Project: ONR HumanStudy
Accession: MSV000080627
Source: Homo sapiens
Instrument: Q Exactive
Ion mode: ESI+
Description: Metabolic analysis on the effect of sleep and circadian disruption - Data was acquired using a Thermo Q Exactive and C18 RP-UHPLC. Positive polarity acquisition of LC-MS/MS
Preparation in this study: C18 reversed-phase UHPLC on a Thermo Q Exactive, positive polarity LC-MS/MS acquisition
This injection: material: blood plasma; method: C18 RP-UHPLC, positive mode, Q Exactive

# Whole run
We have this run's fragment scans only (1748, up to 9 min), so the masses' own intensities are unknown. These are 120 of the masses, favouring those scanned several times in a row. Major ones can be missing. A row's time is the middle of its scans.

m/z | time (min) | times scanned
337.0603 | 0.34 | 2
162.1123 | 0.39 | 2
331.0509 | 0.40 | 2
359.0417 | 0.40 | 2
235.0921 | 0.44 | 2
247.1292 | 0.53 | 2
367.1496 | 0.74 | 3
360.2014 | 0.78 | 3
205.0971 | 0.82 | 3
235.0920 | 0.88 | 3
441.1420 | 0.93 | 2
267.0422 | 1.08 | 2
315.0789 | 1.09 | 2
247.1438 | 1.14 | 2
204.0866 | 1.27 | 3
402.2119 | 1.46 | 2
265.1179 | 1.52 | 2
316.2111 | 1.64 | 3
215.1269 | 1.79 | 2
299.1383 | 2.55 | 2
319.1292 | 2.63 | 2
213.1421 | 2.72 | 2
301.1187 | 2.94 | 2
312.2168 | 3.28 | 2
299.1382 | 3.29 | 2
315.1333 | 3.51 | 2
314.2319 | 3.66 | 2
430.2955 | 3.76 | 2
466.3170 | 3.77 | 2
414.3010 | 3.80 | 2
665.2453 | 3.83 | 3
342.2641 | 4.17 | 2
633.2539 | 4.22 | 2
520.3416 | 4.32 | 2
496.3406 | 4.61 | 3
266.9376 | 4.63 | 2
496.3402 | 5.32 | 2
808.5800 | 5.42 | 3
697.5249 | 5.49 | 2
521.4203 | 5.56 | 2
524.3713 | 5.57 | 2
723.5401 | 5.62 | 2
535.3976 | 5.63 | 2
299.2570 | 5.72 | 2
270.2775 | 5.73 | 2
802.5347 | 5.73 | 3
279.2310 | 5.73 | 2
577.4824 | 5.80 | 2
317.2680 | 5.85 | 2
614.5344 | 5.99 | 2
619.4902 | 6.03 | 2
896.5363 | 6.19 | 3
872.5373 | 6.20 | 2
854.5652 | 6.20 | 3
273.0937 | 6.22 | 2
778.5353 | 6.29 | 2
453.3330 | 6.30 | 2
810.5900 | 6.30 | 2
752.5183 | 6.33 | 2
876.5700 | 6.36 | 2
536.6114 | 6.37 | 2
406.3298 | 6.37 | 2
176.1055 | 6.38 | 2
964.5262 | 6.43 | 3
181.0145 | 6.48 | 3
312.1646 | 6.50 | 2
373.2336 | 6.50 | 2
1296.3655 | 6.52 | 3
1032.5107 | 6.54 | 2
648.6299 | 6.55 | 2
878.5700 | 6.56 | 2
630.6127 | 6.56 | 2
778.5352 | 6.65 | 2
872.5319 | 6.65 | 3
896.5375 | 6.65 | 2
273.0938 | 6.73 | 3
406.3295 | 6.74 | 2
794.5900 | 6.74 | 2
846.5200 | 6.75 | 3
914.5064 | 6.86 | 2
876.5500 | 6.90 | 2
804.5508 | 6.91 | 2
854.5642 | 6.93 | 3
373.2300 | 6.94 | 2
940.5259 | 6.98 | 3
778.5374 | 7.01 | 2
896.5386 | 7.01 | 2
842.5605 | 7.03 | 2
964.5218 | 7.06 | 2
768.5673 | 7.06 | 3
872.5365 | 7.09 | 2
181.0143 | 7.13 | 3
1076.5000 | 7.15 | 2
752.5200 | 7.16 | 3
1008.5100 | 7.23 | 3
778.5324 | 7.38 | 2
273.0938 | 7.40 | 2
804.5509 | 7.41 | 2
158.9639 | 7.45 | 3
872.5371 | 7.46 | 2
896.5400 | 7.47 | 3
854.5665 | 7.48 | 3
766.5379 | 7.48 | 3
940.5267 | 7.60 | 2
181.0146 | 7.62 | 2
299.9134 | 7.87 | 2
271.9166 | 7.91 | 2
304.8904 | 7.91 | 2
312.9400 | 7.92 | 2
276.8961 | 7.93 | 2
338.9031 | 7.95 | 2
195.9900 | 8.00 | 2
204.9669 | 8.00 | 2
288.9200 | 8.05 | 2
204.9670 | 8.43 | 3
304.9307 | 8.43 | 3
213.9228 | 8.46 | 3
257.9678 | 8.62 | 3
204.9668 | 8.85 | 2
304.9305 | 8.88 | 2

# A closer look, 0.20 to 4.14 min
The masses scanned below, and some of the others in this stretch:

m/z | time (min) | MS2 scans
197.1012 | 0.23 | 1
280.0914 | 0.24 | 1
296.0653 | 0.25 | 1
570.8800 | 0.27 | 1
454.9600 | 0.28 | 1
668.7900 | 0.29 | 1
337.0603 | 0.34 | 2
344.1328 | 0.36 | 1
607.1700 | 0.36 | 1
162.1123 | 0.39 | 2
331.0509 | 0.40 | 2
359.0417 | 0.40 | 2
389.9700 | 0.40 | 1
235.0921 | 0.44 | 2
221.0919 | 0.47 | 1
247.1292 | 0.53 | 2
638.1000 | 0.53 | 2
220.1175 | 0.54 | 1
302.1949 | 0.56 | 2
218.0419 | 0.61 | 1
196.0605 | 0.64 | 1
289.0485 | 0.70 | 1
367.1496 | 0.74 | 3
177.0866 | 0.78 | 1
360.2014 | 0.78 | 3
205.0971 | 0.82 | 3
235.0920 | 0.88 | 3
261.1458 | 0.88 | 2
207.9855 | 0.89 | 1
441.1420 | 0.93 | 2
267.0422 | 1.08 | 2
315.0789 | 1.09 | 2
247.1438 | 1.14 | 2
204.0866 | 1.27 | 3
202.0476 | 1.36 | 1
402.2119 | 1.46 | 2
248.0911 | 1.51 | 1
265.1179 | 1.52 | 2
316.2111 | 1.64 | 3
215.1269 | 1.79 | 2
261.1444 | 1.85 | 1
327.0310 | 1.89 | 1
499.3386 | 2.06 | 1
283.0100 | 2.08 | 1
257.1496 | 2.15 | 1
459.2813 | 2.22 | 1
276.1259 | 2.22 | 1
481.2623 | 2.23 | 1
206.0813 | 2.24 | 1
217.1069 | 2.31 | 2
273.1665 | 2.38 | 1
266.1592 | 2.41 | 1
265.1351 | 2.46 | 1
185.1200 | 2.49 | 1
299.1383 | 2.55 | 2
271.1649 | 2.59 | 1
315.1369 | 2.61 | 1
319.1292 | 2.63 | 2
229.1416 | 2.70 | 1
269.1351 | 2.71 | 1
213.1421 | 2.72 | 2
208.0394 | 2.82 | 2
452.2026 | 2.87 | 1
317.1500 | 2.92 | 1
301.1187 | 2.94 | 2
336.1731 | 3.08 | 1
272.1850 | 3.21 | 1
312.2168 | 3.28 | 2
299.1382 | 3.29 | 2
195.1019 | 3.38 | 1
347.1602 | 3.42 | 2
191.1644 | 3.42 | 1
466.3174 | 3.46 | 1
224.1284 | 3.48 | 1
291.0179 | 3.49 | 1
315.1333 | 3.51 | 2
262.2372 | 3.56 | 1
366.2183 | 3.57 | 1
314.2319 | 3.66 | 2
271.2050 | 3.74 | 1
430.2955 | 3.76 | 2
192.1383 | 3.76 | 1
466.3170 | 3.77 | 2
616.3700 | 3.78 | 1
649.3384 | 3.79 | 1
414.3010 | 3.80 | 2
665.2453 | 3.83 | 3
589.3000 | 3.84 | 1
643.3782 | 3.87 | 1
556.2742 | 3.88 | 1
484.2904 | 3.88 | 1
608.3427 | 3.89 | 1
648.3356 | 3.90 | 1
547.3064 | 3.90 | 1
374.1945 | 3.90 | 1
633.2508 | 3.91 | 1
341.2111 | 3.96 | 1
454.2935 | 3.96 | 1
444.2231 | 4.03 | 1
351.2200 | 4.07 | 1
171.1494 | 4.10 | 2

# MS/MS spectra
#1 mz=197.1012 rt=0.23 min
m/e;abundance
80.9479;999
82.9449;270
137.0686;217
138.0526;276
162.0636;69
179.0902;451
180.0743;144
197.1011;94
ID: Ion C6H14N4NaO2+, likely [M+Na]+ of C6H14N4O2; structure open. Some main peaks are unassigned, so the spectrum may be mixed.

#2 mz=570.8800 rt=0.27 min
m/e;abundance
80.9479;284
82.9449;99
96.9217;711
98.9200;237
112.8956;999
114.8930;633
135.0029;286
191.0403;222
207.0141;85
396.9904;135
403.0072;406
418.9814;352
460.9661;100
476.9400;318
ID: Reads as inorganic or metal-containing ion. (p = 0.80)

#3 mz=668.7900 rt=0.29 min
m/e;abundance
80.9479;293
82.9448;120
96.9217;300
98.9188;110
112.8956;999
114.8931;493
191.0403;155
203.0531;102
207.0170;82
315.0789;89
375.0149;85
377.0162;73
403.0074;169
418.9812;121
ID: Reads as inorganic or metal-containing ion. (p = 0.80)

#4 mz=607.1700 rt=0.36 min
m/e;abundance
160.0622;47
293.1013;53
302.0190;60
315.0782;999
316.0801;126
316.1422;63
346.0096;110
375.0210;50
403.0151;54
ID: [2M+Na]+ of C10H16N2O8; a weak lead is EDTA, O=C(O)CN(CCN(CC(=O)O)CC(=O)O)CC(=O)O or something close to it. Another ion of the same compound would help confirm this. (p = 0.62).
Fragment ions:
  375.0210 C13H11O13+

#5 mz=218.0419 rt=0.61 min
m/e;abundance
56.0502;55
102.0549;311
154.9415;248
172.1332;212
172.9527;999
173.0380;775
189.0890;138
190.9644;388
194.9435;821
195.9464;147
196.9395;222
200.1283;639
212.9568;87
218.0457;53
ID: Ion formula C9H9NNaO4+; adduct and structure open. Another ion of the same compound would help confirm this. Some main peaks are unassigned, so the spectrum may be mixed.

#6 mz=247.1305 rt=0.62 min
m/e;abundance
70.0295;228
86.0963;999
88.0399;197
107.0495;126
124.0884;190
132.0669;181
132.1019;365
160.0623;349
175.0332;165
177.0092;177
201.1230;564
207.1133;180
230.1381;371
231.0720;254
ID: Ion C10H19N2O5+, likely [M+H]+ of C10H18N2O5; structure open. (p = 0.78).
Ranked candidates for C10H18N2O5 [M+H]+:
  beta-Aspartylleucine, CC(C)CC(NC(=O)CC(N)C(=O)O)C(=O)O (6%)
  aspartylleucine, CC(C)CC(NC(=O)C(N)CC(=O)O)C(=O)O (4%)
  not listed (90%)
Fragment ions:
  70.0295 C3H4NO+
  86.0963 C5H12N+
  88.0399 C3H6NO2+
  107.0495 C7H7O+
  132.1019 C6H14NO2+
  160.0623 C9H8N2O+•
  201.1230 C9H17N2O3+ (loss of CH2O2)

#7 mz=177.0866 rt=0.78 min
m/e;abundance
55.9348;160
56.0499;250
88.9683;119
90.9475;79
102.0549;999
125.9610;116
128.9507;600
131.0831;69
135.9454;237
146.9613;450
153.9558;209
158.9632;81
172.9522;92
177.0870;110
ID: [M+H]+ of C6H12N2O4; best candidate, uncertain: Ethylenediaminediacetic acid, O=C(O)CNCCNCC(=O)O. Some main peaks are unassigned, so the spectrum may be mixed.

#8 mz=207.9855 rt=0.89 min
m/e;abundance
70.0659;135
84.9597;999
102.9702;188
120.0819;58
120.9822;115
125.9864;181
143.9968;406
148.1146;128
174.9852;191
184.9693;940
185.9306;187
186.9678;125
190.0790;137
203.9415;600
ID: Reads as inorganic or metal-containing ion. (p = 0.80)

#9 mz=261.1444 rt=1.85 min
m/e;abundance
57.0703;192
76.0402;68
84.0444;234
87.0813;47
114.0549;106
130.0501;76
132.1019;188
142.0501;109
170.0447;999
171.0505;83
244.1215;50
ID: Ion formula C11H21N2O5+; adduct and structure open. Some main peaks are unassigned, so the spectrum may be mixed.

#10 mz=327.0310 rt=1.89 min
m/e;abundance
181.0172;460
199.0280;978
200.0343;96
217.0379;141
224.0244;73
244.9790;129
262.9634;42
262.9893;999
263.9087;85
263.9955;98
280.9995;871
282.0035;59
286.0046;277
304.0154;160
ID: No confident match or formula.

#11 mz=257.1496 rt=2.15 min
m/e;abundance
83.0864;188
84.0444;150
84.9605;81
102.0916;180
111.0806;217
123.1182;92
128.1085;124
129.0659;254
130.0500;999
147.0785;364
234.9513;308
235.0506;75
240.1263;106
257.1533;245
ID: Ion C12H21N2O4+, likely [M+H]+ of C12H20N2O4; structure open. (p = 0.71). Class: Carboxylic acids and derivatives.
Ranked candidates for C12H20N2O4 [M+H]+:
  N(2)-[(2E)-3-methylhex-2-enoyl]-glutamine, CCCC(C)=CC(=O)NC(CCC(N)=O)C(=O)O (17%)
  5-amino-2-(hept-2-enoylamino)-5-oxopentanoic acid, CCCCC=CC(=O)NC(CCC(N)=O)C(=O)O (in silico) (6%)
  not listed (77%)
Fragment ions:
  83.0864 C6H11+
  84.0444 C4H6NO+
  102.0916 C5H12NO+
  111.0806 C7H11O+
  129.0659 C5H9N2O2+
  130.0500 C5H8NO3+

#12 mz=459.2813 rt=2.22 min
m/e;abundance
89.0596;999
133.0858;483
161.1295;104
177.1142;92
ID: Best structure, with high confidence: decaethylene glycol, OCCOCCOCCOCCOCCOCCOCCOCCOCCOCCO (C20H42O11, [M+H]+). (p = 0.91). Class: Organooxygen compounds.
Ranked candidates for C20H42O11 [M+H]+:
  decaethylene glycol, OCCOCCOCCOCCOCCOCCOCCOCCOCCOCCO (91%)
  not listed (9%)
Fragment ions:
  89.0596 C4H9O2+
  133.0858 C6H13O3+

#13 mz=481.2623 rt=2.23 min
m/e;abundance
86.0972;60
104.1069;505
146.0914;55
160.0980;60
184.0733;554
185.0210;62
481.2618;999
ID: Appears at about the same time as scan 12, and the two masses fit one molecule, C20H42O11, as [M+H]+ there and [M+Na]+ here. From this scan alone: Low-mass fragments fit 146.0914 C5H12N3O2+, 104.1069 C5H14NO+, 86.0972 C5H12N+. Often a marker: 104.1069 (choline); isomers are possible.

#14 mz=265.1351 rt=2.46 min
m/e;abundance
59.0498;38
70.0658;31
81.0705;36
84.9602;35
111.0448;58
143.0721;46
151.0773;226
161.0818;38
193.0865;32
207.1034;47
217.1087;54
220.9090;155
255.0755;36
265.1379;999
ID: Low-mass fragments fit 81.0705 C6H9+, 70.0658 C4H8N+, 59.0498 C3H7O+.

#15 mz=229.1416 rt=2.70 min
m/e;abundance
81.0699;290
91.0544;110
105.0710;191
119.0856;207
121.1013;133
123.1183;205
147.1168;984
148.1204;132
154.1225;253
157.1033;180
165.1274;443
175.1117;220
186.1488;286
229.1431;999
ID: Ion formula C12H21O4+; adduct and structure open. (p = 0.92).
Fragment ions:
  81.0699 C6H9+
  91.0544 C7H7+
  119.0856 C9H11+
  121.1013 C9H13+
  147.1168 C11H15+
  165.1274 C11H17O+ (loss of CH2O2 + H2O)
  175.1117 C12H15O+ (loss of 3 H2O)
  229.1431 precursor

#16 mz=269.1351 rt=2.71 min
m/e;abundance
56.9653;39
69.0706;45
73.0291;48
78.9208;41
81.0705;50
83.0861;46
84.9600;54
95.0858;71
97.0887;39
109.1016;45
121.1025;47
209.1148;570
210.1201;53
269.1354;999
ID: Tentative composition C12H22NaO5+. (p = 0.56).
Fragment ions:
  69.0706 C5H9+
  73.0291 C3H5O2+
  81.0705 C6H9+
  83.0861 C6H11+
  95.0858 C7H11+
  109.1016 C8H13+
  209.1148 C10H18NaO3+ (loss of C2H4O2)
  269.1354 precursor

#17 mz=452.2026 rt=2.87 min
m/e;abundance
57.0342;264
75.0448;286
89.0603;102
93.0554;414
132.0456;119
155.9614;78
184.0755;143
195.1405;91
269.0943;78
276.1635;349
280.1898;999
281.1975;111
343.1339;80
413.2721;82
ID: Ion C21H30N3O8+, likely [M+NH4]+ of C21H26N2O8; structure open. (p = 0.88). Class: Benzene and substituted derivatives. This scan alone may not settle the call.
Ranked candidates for C21H26N2O8 [M+NH4]+:
  O=C(Nc1ccc(Cc2ccc(NC(=O)OCC(O)CO)cc2)cc1)OCC(O)CO (in silico) (17%)
  O=C(Nc1ccc(Cc2ccc(NC(=O)OC(CO)CO)cc2)cc1)OC(CO)CO (5%)
  not listed (78%)
Fragment ions:
  57.0342 C3H5O+
  75.0448 C3H7O2+
  89.0603 C4H9O2+
  93.0554 C3H9O3+
  184.0755 C12H10NO+
  276.1635 C19H20N2+•
  280.1898 C16H26NO3+
  281.1975 C16H27NO3+•

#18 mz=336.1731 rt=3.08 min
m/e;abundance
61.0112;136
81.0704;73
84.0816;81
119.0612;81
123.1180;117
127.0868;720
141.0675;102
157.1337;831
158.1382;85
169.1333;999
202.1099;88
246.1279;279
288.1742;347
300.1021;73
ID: Formula candidates: C17H26N3O2S+, score 0.56. If right, neutral C17H25N3O2S, [M+H]+. Assuming C17H26N3O2S+: fragment formulas: 246.1279 C10H20N3O2S+, 169.1333 C9H17N2O+, 157.1337 C8H17N2O+, 127.0868 C6H11N2O+, 119.0612 C7H7N2+, 84.0816 C5H10N+, 81.0704 C6H9+, 61.0112 C2H5S+.

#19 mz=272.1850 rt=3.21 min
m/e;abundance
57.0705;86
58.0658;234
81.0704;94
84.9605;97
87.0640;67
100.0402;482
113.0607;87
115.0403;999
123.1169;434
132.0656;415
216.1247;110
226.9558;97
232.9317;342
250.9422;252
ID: Tentative composition C14H26NO4+. This scan alone may not settle the call.

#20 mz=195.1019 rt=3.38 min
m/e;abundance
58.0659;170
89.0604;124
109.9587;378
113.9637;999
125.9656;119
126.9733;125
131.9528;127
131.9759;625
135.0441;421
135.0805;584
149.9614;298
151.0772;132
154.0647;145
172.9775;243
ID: Ion C11H15O3+, likely [M+H]+ of C11H14O3; structure open. Some main peaks are unassigned, so the spectrum may be mixed.

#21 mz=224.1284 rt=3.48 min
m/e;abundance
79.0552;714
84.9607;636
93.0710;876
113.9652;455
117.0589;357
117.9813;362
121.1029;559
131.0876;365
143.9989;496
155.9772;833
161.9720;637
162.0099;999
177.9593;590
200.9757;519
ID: Tentative composition C12H18NO3+. Some main peaks are unassigned, so the spectrum may be mixed.

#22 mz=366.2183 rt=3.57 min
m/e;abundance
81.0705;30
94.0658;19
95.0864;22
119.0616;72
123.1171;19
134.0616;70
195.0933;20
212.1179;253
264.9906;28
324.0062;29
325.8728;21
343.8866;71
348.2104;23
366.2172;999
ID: Ion C22H28N3O2+, likely [M+H]+ of C22H27N3O2; structure open. (p = 0.75).
Ranked candidates for C22H27N3O2 [M+H]+:
  CC(=O)CCCCCCC(=O)NC(=Nc1ccccc1)Nc1ccccc1 (in silico) (18%)
  not listed (82%)
Fragment ions:
  81.0705 C6H9+
  94.0658 C6H8N+
  95.0864 C7H11+
  123.1171 C9H15+
  212.1179 C13H14N3+
  366.2172 precursor

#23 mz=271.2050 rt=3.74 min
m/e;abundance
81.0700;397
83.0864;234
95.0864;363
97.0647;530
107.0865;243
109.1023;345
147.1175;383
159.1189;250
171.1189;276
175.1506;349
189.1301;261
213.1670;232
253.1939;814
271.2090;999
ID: Formula candidates: C19H27O+, score 0.94. Assuming C19H27O+: fragments: 253.1939 C19H25+, 147.1175 C11H15+, 107.0865 C8H11+, 97.0647 C6H9O+, 95.0864 C7H11+, 83.0864 C6H11+, 81.0700 C6H9+. Precursor loses H2O to 253.1939.

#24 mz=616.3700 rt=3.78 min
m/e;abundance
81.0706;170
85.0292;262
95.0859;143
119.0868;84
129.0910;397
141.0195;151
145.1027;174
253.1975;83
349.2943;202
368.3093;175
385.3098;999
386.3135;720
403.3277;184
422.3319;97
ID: Low-mass fragments fit 95.0859 C7H11+, 85.0292 C4H5O2+, 81.0706 C6H9+.

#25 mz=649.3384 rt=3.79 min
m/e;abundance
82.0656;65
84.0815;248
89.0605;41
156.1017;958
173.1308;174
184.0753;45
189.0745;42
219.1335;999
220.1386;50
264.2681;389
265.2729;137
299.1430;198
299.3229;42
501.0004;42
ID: Tentative composition C32H51NNaO11+. The selected precursor is its M+1 isotope peak. (p = 0.58)

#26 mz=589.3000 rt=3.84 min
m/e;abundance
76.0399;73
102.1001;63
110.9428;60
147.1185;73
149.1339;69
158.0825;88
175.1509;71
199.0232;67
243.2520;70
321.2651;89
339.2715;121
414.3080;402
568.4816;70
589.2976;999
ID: Tentative composition C30H46NaO10+. This scan alone may not settle the call.

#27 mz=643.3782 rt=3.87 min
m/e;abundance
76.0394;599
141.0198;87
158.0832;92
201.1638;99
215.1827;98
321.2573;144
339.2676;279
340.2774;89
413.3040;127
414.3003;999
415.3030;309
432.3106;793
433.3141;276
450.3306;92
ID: [M+NH4]+ of C32H51NO11; a weak lead is Glycochenodeoxycholic acid 3-glucuronide, CC(CCC(=O)NCC(=O)O)C1CCC2C3C(O)CC4CC(OC5OC(C(=O)O)C(O)C(O)C5O)CCC4(C)C3CCC12C or something close to it. (p = 0.52). Class: Steroids and steroid derivatives.
Ranked candidates for C32H51NO11 [M+NH4]+:
  Glycochenodeoxycholic acid 3-glucuronide, CC(CCC(=O)NCC(=O)O)C1CCC2C3C(O)CC4CC(OC5OC(C(=O)O)C(O)C(O)C5O)CCC4(C)C3CCC12C (33%)
  not listed (67%)
Fragment ions:
  76.0394 C2H6NO2+
  201.1638 C15H21+
  321.2573 C24H33+
  339.2676 C24H35O+
  413.3040 C27H41O3+
  414.3003 C26H40NO3+
  432.3106 C26H42NO4+

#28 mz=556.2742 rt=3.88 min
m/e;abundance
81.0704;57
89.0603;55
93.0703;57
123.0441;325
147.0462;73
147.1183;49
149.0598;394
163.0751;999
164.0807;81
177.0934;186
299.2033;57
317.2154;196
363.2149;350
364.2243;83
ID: Ion C27H42NO11+, likely [M+NH4]+ of C27H38O11; structure open. (p = 0.89).
Fragment ions:
  81.0704 C6H9+
  89.0603 C4H9O2+
  93.0703 C7H9+
  123.0441 C7H7O2+
  149.0598 C9H9O2+
  163.0751 C10H11O2+
  363.2149 C21H31O5+

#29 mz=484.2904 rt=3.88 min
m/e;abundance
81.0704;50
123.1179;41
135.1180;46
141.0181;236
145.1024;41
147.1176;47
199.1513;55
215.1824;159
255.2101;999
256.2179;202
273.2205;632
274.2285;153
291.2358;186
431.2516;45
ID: Likely Androsterone glucuronide, CC12CCC3C(CCC4CC(OC5OC(C(=O)O)C(O)C(O)C5O)CCC43C)C1CCC2=O or a close isomer (C25H38O8, [M+NH4]+). (p = 0.74). Class: Steroids and steroid derivatives.
Fragment ions:
  81.0704 C6H9+
  141.0181 C6H5O4+
  147.1176 C11H15+
  255.2101 C19H27+
  256.2179 C19H28+•
  273.2205 C19H29O+
  274.2285 C19H30O+•

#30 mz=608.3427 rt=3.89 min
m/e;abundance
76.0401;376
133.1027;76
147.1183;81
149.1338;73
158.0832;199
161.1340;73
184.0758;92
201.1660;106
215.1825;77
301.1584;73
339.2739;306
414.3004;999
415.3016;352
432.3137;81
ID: Appears at about the same time as scan 27, and the two masses fit one molecule, C32H51NO11, as [M+NH4]+ there and [M+H-H2O]+ here. [M+H-H2O]+ of C32H51NO11; a weak lead is Glycochenodeoxycholic acid 3-glucuronide, CC(CCC(=O)NCC(=O)O)C1CCC2C3C(O)CC4CC(OC5OC(C(=O)O)C(O)C(O)C5O)CCC4(C)C3CCC12C or something close to it. (p = 0.51). Class: Steroids and steroid derivatives.
Ranked candidates for C32H51NO11 [M+H-H2O]+:
  Glycochenodeoxycholic acid 3-glucuronide, CC(CCC(=O)NCC(=O)O)C1CCC2C3C(O)CC4CC(OC5OC(C(=O)O)C(O)C(O)C5O)CCC4(C)C3CCC12C (33%)
  not listed (67%)
Fragment ions:
  76.0401 C2H6NO2+
  184.0758 C12H10NO+
  301.1584 C22H21O+
  414.3004 C26H40NO3+

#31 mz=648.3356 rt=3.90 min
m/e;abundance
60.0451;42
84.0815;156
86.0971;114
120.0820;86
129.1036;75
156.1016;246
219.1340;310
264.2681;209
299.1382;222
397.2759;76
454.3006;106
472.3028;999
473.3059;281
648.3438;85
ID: Appears at about the same time as scan 27, and the two masses fit one molecule, C32H51NO11, as [M+NH4]+ there and [M+Na]+ here. So this ion is probably C32H51NNaO11+.
Ranked candidates for C32H51NO11 [M+Na]+:
  Glycochenodeoxycholic acid 3-glucuronide, CC(CCC(=O)NCC(=O)O)C1CCC2C3C(O)CC4CC(OC5OC(C(=O)O)C(O)C(O)C5O)CCC4(C)C3CCC12C (11%)
  CC(CCC(=O)NCC(=O)O)C1CCC2C3CCC4CC(OC5OC(C(=O)O)C(O)C(O)C5O)CCC4(C)C3CC(O)C12C (in silico) (8%)
  not listed (81%)
Fragment ions:
  60.0451 C2H6NO+
  84.0815 C5H10N+
  86.0971 C5H12N+
  156.1016 C8H14NO2+
  264.2681 C18H34N+
  454.3006 C21H44NO9+
  472.3028 C26H43NNaO5+

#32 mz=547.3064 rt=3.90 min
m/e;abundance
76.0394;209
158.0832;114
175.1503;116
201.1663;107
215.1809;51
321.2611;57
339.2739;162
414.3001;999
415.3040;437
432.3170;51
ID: [M+NH4]+ of C26H43NO8S; a weak lead is CC(CCC(=O)NCC(=O)O)C1CCC2C3C(O)CC4CC(OS(=O)(=O)O)CCC4(C)C3CCC12C or something close to it. (p = 0.51). Class: Steroids and steroid derivatives.
Ranked candidates for C26H43NO8S [M+NH4]+:
  CC(CCC(=O)NCC(=O)O)C1CCC2C3C(O)CC4CC(OS(=O)(=O)O)CCC4(C)C3CCC12C (21%)
  glycodeoxycholic acid 3-sulfate, CC(CCC(=O)NCC(=O)O)C1CCC2C3CCC4CC(OS(=O)(=O)O)CCC4(C)C3CC(O)C12C (5%)
  glycochenodeoxycholic acid 7-sulfate, CC(CCC(=O)NCC(=O)O)C1CCC2C3C(OS(=O)(=O)O)CC4CC(O)CCC4(C)C3CCC12C (3%)
  not listed (71%)
Fragment ions:
  76.0394 C2H6NO2+
  158.0832 C10H10N2+•
  175.1503 C10H23S+
  201.1663 C12H25S+
  321.2611 C21H37S+

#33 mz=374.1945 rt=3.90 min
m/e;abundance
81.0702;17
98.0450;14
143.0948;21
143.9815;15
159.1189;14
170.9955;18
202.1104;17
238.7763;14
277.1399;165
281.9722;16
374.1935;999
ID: Tentative composition C19H29NNaO5+. This scan alone may not settle the call. (p = 0.82).
Ranked candidates for C19H29NO5 [M+Na]+:
  dipivefrin, CNCC(O)c1ccc(OC(=O)C(C)(C)C)c(OC(=O)C(C)(C)C)c1 (34%)
  not listed (66%)
Fragment ions:
  81.0702 C6H9+
  277.1399 C14H22NaO4+ (loss of C5H7NO)
  374.1935 precursor

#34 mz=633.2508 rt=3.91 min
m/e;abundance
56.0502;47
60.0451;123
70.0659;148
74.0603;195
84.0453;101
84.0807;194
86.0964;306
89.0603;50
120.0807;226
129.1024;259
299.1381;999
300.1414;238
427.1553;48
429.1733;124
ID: Low-mass fragments fit 120.0807 C8H10N+, 86.0964 C5H12N+, 84.0807 C5H10N+, 84.0453 C4H6NO+, 74.0603 C3H8NO+, 70.0659 C4H8N+, 60.0451 C2H6NO+. Often a marker: 120.0807 (phenylalanine immonium), 86.0964 (leucine or isoleucine immonium), 84.0807 (lysine or pipecolate immonium); isomers are possible.

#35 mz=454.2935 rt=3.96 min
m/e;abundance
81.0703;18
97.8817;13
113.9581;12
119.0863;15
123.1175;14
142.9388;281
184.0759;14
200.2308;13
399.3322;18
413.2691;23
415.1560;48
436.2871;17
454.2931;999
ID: Ion formula C26H41NNaO4+; adduct and structure open. Another ion of the same compound would help confirm this.

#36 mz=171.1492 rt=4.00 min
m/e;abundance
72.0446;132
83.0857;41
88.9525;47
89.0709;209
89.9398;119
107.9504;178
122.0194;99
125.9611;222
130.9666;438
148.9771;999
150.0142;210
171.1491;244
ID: Tentative composition C9H19N2O+. Some main peaks are unassigned, so the spectrum may be mixed.

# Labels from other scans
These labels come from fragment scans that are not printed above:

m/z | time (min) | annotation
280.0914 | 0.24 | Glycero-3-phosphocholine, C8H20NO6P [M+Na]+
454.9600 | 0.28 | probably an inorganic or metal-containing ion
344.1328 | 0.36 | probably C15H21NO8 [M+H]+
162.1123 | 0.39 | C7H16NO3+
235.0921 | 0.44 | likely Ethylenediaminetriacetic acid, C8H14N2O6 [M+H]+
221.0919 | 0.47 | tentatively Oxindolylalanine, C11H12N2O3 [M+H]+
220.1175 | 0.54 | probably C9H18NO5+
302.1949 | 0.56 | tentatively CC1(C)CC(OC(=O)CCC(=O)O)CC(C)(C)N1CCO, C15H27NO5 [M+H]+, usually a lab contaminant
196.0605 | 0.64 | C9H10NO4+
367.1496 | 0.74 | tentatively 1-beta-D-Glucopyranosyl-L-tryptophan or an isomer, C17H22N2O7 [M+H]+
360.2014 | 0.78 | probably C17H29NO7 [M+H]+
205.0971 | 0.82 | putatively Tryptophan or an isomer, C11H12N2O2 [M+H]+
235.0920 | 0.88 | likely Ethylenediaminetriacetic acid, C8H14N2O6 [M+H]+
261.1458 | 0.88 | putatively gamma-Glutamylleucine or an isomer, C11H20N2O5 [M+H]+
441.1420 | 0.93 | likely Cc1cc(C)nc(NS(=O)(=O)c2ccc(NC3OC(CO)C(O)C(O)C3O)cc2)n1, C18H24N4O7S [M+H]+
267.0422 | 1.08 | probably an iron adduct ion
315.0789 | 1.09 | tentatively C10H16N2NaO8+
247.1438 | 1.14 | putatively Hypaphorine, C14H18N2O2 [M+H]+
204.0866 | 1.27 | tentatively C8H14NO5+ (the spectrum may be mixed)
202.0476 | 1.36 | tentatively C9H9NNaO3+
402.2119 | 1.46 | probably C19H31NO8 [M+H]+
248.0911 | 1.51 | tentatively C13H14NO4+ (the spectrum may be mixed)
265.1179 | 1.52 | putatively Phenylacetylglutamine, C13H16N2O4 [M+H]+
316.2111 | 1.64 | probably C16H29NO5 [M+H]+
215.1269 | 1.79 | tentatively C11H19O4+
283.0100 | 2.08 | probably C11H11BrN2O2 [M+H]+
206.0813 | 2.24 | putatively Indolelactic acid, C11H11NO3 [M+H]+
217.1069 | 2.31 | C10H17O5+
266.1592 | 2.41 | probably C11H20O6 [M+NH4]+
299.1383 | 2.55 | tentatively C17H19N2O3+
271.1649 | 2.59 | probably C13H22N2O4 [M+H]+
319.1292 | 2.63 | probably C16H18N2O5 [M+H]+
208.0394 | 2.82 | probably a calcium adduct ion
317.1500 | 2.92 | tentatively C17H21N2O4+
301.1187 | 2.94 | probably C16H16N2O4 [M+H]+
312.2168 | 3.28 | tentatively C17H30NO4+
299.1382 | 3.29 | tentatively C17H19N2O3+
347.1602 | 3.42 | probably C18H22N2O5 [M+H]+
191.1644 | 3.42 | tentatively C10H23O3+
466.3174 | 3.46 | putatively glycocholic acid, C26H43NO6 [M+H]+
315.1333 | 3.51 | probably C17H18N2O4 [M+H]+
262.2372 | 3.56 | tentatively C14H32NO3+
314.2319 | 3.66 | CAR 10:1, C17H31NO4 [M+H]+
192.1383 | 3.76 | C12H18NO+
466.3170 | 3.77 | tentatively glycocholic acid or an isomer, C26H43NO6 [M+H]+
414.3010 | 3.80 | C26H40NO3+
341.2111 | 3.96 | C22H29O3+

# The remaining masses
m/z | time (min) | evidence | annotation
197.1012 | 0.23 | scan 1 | probably C6H14N4O2 [M+Na]+ (the spectrum may be mixed)
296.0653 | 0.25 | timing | probably [M+K]+ of the molecule that gives 280.0914 (Glycero-3-phosphocholine)
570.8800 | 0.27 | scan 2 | probably an inorganic or metal-containing ion
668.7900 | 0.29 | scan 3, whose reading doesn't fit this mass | unknown
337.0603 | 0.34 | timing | probably [M+2Na-H]+ of the molecule that gives 607.1700 (tentatively EDTA or an isomer), usually a lab contaminant
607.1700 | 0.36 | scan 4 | tentatively EDTA or an isomer, C10H16N2O8 [2M+Na]+, usually a lab contaminant
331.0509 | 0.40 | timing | probably [M+K]+ of the molecule that gives 607.1700 (tentatively EDTA or an isomer), usually a lab contaminant
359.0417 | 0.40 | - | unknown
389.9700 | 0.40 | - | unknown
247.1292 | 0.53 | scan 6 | probably C10H18N2O5 [M+H]+
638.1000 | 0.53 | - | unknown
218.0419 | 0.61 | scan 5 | probably C9H9NNaO4+ (the spectrum may be mixed)
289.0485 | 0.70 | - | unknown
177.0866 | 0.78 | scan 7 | tentatively Ethylenediaminediacetic acid, C6H12N2O4 [M+H]+ (the spectrum may be mixed)
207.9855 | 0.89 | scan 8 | probably an inorganic or metal-containing ion
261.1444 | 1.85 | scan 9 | probably C11H21N2O5+ (the spectrum may be mixed)
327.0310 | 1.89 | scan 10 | unknown
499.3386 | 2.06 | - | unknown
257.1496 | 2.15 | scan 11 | probably C12H20N2O4 [M+H]+
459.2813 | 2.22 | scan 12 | decaethylene glycol, C20H42O11 [M+H]+, usually a lab contaminant
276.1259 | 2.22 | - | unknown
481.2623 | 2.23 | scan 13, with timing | probably [M+Na]+ of the molecule that gives 459.2813 (decaethylene glycol), usually a lab contaminant
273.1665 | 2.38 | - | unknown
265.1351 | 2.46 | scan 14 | unknown
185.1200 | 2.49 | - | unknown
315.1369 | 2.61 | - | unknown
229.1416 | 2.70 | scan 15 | C12H21O4+
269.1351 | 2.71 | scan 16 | tentatively C12H22NaO5+
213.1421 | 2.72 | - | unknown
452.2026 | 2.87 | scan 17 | probably C21H26N2O8 [M+NH4]+
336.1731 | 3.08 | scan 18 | unknown
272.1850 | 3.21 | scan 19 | tentatively C14H26NO4+
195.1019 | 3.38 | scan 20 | probably C11H14O3 [M+H]+ (the spectrum may be mixed)
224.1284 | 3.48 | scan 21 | tentatively C12H18NO3+ (the spectrum may be mixed)
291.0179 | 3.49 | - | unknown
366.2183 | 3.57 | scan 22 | probably C22H27N3O2 [M+H]+
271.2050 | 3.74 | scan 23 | unknown
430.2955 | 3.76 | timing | probably [M+H-2H2O]+ of the molecule that gives 466.3170 (tentatively glycocholic acid or an isomer)
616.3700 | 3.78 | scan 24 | unknown
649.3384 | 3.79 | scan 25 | perhaps an isotope peak of C32H51NNaO11+
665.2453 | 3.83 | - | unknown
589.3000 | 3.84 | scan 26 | tentatively C30H46NaO10+
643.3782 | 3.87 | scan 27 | tentatively Glycochenodeoxycholic acid 3-glucuronide or an isomer, C32H51NO11 [M+NH4]+
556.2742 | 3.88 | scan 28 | probably C27H38O11 [M+NH4]+
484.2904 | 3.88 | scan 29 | likely Androsterone glucuronide or an isomer, C25H38O8 [M+NH4]+
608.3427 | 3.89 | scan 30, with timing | probably [M+H-H2O]+ of the molecule that gives 643.3782 (tentatively Glycochenodeoxycholic acid 3-glucuronide or an isomer)
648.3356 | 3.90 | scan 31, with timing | probably [M+Na]+ of the molecule that gives 643.3782 (tentatively Glycochenodeoxycholic acid 3-glucuronide or an isomer)
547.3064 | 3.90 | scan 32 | tentatively CC(CCC(=O)NCC(=O)O)C1CCC2C3C(O)CC4CC(OS(=O)(=O)O)CCC4(C)C3CCC12C or an isomer, C26H43NO8S [M+NH4]+
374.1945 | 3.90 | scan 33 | tentatively C19H29NNaO5+
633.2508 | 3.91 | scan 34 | unknown
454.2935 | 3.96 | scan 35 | probably C26H41NNaO4+
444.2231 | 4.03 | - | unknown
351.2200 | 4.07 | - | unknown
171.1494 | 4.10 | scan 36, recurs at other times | tentatively C9H19N2O+ (the spectrum may be mixed) (perhaps background, or a peak's tail)

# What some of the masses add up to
- At 0.24 min, 2 masses probably come from one molecule, Glycero-3-phosphocholine (C8H20NO6P): 280.0914 [M+Na]+ and 296.0653 [M+K]+.
- At 0.36 min, 3 masses probably come from one molecule, tentatively EDTA or an isomer (C10H16N2O8), usually a lab contaminant: 607.1700 [2M+Na]+, 331.0509 [M+K]+ and 337.0603 [M+2Na-H]+.
- At 2.22 min, 2 masses probably come from one molecule, decaethylene glycol (C20H42O11), usually a lab contaminant: 459.2813 [M+H]+ and 481.2623 [M+Na]+.
- At 3.77 min, 2 masses probably come from one molecule, tentatively glycocholic acid or an isomer (C26H43NO6): 466.3170 [M+H]+ and 430.2955 [M+H-2H2O]+.
- At 3.87 min, 3 masses probably come from one molecule, tentatively Glycochenodeoxycholic acid 3-glucuronide or an isomer (C32H51NO11): 643.3782 [M+NH4]+, 648.3356 [M+Na]+ and 608.3427 [M+H-H2O]+.